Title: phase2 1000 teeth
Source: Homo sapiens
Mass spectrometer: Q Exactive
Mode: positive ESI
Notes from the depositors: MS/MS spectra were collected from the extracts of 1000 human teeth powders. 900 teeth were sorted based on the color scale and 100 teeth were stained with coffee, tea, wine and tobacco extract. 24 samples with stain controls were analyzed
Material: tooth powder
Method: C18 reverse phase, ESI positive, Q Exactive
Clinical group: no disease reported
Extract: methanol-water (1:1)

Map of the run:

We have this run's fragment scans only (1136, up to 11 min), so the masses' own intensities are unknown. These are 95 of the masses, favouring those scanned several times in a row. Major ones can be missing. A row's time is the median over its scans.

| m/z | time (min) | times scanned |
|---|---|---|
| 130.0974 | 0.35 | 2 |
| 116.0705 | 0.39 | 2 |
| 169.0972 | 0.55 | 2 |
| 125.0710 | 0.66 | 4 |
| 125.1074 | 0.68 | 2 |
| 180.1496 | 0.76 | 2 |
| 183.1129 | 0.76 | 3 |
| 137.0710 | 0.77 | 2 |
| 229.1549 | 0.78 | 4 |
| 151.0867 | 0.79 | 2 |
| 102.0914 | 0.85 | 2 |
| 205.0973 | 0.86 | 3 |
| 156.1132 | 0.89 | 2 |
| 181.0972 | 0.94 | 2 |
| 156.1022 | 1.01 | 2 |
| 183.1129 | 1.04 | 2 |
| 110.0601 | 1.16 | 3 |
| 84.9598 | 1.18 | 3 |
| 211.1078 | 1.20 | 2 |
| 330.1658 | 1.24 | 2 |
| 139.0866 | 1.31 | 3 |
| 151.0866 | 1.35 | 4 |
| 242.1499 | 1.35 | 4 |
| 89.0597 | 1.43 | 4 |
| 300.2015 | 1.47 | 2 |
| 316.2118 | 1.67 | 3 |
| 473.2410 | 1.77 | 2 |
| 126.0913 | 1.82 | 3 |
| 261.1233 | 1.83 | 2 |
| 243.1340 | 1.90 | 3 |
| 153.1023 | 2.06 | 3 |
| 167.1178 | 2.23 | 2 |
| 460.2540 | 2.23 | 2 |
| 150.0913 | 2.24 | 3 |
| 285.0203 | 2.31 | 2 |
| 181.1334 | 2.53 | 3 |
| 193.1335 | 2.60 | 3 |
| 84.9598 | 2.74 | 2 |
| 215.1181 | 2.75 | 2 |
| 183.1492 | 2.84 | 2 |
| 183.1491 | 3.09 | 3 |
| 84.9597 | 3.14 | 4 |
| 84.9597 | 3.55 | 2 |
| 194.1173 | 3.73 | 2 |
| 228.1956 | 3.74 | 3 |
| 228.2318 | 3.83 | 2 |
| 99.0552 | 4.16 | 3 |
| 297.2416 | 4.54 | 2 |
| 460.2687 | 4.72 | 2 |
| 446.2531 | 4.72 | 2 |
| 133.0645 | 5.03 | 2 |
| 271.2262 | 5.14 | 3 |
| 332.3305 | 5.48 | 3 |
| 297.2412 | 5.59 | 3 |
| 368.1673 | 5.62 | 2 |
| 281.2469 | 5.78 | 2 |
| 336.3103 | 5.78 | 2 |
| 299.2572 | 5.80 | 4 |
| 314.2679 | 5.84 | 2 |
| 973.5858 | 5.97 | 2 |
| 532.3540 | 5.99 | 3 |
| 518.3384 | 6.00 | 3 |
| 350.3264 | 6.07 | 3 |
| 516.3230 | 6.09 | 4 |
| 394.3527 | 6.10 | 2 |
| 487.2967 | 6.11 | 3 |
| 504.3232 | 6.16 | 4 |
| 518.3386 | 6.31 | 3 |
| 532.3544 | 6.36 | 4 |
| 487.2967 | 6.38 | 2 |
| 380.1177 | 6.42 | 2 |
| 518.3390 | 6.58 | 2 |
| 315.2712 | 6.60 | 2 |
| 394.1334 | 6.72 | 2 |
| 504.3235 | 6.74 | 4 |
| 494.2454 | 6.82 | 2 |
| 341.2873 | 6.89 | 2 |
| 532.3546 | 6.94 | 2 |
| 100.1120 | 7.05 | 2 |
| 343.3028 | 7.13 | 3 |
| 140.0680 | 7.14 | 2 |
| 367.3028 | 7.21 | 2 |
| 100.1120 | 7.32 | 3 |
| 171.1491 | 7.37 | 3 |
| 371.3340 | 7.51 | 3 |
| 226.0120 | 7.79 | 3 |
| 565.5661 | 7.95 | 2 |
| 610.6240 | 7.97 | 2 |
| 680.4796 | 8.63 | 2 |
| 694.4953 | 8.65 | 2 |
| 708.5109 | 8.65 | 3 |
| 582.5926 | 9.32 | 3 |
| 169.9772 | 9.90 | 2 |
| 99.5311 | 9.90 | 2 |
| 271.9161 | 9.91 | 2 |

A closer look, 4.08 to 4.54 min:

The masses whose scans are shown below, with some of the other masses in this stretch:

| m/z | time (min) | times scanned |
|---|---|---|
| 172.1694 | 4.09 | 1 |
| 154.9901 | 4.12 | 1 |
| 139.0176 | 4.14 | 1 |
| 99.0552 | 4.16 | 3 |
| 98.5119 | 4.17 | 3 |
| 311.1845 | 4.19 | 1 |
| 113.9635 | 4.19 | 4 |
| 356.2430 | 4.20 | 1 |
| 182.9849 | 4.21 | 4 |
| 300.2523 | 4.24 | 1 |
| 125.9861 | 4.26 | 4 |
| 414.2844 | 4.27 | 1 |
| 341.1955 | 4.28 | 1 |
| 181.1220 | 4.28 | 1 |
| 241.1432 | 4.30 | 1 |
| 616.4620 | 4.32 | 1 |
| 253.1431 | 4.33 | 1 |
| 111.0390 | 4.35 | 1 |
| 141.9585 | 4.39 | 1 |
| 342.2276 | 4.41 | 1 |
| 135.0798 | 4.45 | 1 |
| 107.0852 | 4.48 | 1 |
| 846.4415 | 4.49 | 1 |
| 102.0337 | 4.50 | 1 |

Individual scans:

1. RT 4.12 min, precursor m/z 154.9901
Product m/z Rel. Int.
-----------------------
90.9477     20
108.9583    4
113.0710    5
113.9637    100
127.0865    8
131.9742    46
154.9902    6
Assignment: Reads as inorganic or metal-containing ion.

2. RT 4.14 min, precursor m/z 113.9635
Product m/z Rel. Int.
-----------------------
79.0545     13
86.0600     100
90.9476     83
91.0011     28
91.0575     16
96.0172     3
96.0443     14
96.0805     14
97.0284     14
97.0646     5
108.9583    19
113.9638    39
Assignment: No confident match or formula.

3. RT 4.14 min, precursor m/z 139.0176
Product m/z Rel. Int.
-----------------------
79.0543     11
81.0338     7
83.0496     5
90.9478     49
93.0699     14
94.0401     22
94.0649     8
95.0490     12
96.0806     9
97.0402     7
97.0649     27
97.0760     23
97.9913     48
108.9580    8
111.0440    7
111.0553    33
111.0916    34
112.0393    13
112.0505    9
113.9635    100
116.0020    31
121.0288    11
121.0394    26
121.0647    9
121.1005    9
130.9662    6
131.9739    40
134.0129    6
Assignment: Reads as inorganic or metal-containing ion. A better scan would help confirm this.

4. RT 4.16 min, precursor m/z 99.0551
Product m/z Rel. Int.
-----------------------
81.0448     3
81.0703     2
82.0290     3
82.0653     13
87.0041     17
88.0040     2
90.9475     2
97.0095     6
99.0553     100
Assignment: Likely formula C4H6N2O ([M+H]+, ion C4H7N2O+).

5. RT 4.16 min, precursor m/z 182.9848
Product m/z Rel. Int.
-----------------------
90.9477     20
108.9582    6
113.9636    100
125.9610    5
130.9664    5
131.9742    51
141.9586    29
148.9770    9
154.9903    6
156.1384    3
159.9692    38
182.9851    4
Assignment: Reads as inorganic or metal-containing ion.

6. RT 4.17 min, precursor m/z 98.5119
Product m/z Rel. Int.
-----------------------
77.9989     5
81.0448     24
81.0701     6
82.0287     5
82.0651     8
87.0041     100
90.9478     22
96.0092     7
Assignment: Unknown.

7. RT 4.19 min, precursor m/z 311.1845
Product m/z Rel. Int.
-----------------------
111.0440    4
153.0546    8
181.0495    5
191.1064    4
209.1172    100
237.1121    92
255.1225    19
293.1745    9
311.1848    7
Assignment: Tentative composition C17H27O5+.
Peaks:
- 153.0546 C8H9O3+
- 181.0495 C9H9O4+
- 191.1064 C12H15O2+
- 209.1172 C12H17O3+
- 237.1121 C13H17O4+
- 255.1225 C13H19O5+
- 293.1745 C17H25O4+
- 311.1848 C17H27O5+ (precursor)

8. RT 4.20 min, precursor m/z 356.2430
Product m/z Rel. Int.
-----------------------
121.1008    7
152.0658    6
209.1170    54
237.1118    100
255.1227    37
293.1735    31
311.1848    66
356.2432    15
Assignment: Likely formula C19H30O5 ([M+NH4]+, ion C19H34NO5+).
Peaks:
- 121.1008 C9H13+
- 209.1170 C12H17O3+
- 255.1227 C13H19O5+
- 293.1735 C17H25O4+
- 311.1848 C17H27O5+
- 356.2432 C19H34NO5+ (precursor)

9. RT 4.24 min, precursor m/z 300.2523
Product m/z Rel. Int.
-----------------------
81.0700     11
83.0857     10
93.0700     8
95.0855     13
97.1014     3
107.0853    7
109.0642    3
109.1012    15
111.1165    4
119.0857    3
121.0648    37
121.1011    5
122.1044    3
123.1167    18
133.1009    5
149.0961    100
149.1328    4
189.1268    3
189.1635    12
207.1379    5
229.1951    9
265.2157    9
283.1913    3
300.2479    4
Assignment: Likely formula C17H30O3 ([M+NH4]+, ion C17H34NO3+).
Peaks:
- 81.0700 C6H9+
- 83.0857 C6H11+
- 93.0700 C7H9+
- 95.0855 C7H11+
- 107.0853 C8H11+
- 109.1012 C8H13+
- 121.0648 C8H9O+
- 121.1011 C9H13+
- 123.1167 C9H15+
- 133.1009 C10H13+
- 149.0961 C10H13O+
- 189.1635 C14H21+
- 229.1951 C17H25+
- 265.2157 C17H29O2+

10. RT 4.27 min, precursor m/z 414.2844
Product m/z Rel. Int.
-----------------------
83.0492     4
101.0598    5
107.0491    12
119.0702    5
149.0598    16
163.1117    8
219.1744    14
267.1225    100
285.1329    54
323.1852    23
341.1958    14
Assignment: The ion is C22H40NO6+. Some main peaks are unassigned, so the spectrum may be mixed.

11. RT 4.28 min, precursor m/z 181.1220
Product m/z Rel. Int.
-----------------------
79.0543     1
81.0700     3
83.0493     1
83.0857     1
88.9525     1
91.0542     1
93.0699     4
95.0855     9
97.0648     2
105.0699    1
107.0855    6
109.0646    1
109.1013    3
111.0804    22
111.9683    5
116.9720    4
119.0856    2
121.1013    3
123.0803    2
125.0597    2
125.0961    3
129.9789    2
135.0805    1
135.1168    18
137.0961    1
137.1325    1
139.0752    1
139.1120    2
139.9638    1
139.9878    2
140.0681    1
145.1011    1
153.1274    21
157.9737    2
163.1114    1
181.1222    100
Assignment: Likely formula C11H16O2 ([M+H]+, ion C11H17O2+).
Peaks:
- 79.0543 C6H7+
- 81.0700 C6H9+
- 83.0493 C5H7O+
- 83.0857 C6H11+
- 91.0542 C7H7+
- 93.0699 C7H9+
- 95.0855 C7H11+
- 97.0648 C6H9O+
- 107.0855 C8H11+
- 109.1013 C8H13+
- 111.0804 C7H11O+
- 119.0856 C9H11+
- 121.1013 C9H13+
- 123.0803 C8H11O+
- 125.0597 C7H9O2+
- 125.0961 C8H13O+
- 135.0805 C9H11O+
- 135.1168 C10H15+
- 137.0961 C9H13O+
- 137.1325 C10H17+
- 139.1120 C9H15O+
- 153.1274 C10H17O+
- 163.1114 C11H15O+
- 181.1222 C11H17O2+ (precursor)

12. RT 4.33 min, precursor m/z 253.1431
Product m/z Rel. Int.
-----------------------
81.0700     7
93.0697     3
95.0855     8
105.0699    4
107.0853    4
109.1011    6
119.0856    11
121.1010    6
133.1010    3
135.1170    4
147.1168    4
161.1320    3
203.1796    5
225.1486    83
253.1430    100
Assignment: Likely formula C14H20O4 ([M+H]+, ion C14H21O4+).
Peaks:
- 81.0700 C6H9+
- 95.0855 C7H11+
- 105.0699 C8H9+
- 107.0853 C8H11+
- 109.1011 C8H13+
- 119.0856 C9H11+
- 121.1010 C9H13+
- 135.1170 C10H15+
- 147.1168 C11H15+
- 225.1486 C13H21O3+
- 253.1430 C14H21O4+ (precursor)

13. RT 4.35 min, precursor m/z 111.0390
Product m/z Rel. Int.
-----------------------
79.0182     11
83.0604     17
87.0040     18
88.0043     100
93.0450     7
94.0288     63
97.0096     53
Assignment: Unassigned.

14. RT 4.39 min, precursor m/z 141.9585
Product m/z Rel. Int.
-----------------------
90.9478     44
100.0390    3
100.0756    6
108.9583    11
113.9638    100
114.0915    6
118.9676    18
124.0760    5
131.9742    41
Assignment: Reads as iron adduct ion (FeC3H4NO2+).

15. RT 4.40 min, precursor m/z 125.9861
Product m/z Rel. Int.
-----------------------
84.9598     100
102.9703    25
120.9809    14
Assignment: Reads as calcium adduct ion (CaC3H4NO2+).

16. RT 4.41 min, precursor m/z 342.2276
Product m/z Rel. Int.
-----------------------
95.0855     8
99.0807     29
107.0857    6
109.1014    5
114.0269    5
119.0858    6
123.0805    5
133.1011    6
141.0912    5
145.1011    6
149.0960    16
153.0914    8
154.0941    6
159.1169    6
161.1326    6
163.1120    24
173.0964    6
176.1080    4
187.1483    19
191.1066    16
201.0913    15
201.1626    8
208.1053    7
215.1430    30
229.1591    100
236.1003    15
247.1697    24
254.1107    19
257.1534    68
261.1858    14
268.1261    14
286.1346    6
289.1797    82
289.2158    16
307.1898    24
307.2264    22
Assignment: Likely formula C18H28O5 ([M+NH4]+, ion C18H32NO5+). A better scan would help confirm this.
Candidates for C18H28O5 [M+NH4]+, with the chance of each:
- CC=C(C)C1CC=C(C)C(O)CC(=O)CC(OC)C(C)C(=O)O1 (0.11)
- something else (0.89)
Peaks:
- 95.0855 C7H11+
- 99.0807 C6H11O+
- 107.0857 C8H11+
- 109.1014 C8H13+
- 119.0858 C9H11+
- 123.0805 C8H11O+
- 133.1011 C10H13+
- 141.0912 C8H13O2+
- 145.1011 C11H13+
- 149.0960 C10H13O+
- 153.0914 C9H13O2+
- 159.1169 C12H15+
- 161.1326 C12H17+
- 163.1120 C11H15O+
- 173.0964 C12H13O+
- 176.1080 C11H14NO+
- 187.1483 C14H19+
- 201.1626 C15H21+
- 215.1430 C15H19O+
- 229.1591 C16H21O+
- 247.1697 C16H23O2+
- 257.1534 C17H21O2+
- 261.1858 C17H25O2+
- 289.1797 C18H25O3+
- 307.1898 C18H27O4+

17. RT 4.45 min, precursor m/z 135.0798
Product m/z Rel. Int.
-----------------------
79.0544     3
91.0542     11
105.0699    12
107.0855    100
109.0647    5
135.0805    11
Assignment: Likely formula C9H10O ([M+H]+, ion C9H11O+). Likely class: Benzene and substituted derivatives.
Candidates for C9H10O [M+H]+, with the chance of each:
- 3,4-Dimethylbenzaldehyde, Cc1ccc(C=O)cc1C (0.15)
- 2,4-Dimethylbenzaldehyde, Cc1ccc(C=O)c(C)c1 (0.07)
- 3,5-Dimethylbenzaldehyde, Cc1cc(C)cc(C=O)c1 (0.04)
- something else (0.74)
Peaks:
- 91.0542 C7H7+
- 105.0699 C8H9+
- 107.0855 C8H11+
- 109.0647 C7H9O+
- 135.0805 C9H11O+ (precursor)

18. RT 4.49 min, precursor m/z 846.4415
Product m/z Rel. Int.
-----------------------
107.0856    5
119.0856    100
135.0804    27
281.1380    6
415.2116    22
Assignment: Tentative composition C48H64NO12+. Another ion of the same compound would help confirm this.
Peaks:
- 107.0856 C8H11+
- 119.0856 C9H11+
- 135.0804 C9H11O+
- 281.1380 C15H21O5+
- 415.2116 C24H31O6+

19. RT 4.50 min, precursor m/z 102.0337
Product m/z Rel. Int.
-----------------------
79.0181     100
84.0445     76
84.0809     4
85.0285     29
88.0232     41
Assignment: No annotation.

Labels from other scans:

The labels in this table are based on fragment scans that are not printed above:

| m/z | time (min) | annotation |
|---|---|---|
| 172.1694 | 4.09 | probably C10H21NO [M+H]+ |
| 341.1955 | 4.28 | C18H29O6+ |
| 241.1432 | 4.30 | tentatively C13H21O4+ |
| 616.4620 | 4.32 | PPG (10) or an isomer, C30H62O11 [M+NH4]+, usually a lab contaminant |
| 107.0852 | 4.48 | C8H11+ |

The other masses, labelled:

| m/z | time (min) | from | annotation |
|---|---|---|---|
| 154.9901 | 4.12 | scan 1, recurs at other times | probably an inorganic or metal-containing ion (perhaps background, or a peak's tail) |
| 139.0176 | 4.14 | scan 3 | probably an inorganic or metal-containing ion |
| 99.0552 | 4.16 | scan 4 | probably C4H6N2O [M+H]+ |
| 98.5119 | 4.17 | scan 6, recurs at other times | no label (perhaps background, or a peak's tail) |
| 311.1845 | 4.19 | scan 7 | tentatively C17H27O5+ |
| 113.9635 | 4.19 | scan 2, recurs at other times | no label (perhaps background, or a peak's tail) |
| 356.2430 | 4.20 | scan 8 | probably C19H30O5 [M+NH4]+ |
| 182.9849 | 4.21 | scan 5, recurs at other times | probably an inorganic or metal-containing ion (perhaps background, or a peak's tail) |
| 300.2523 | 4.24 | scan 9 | probably C17H30O3 [M+NH4]+ |
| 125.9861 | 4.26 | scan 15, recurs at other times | probably a calcium adduct ion (perhaps background, or a peak's tail) |
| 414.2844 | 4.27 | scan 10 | probably C22H40NO6+ (the spectrum may be mixed) |
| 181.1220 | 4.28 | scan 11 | probably C11H16O2 [M+H]+ |
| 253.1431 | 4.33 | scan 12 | probably C14H20O4 [M+H]+ |
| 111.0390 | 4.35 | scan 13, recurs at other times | no label (perhaps background, or a peak's tail) |
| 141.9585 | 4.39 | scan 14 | probably an iron adduct ion |
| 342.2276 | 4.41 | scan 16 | probably C18H28O5 [M+NH4]+ |
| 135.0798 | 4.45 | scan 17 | probably C9H10O [M+H]+ |
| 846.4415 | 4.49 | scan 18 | tentatively C48H64NO12+ |
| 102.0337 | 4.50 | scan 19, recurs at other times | no label (perhaps background, or a peak's tail) |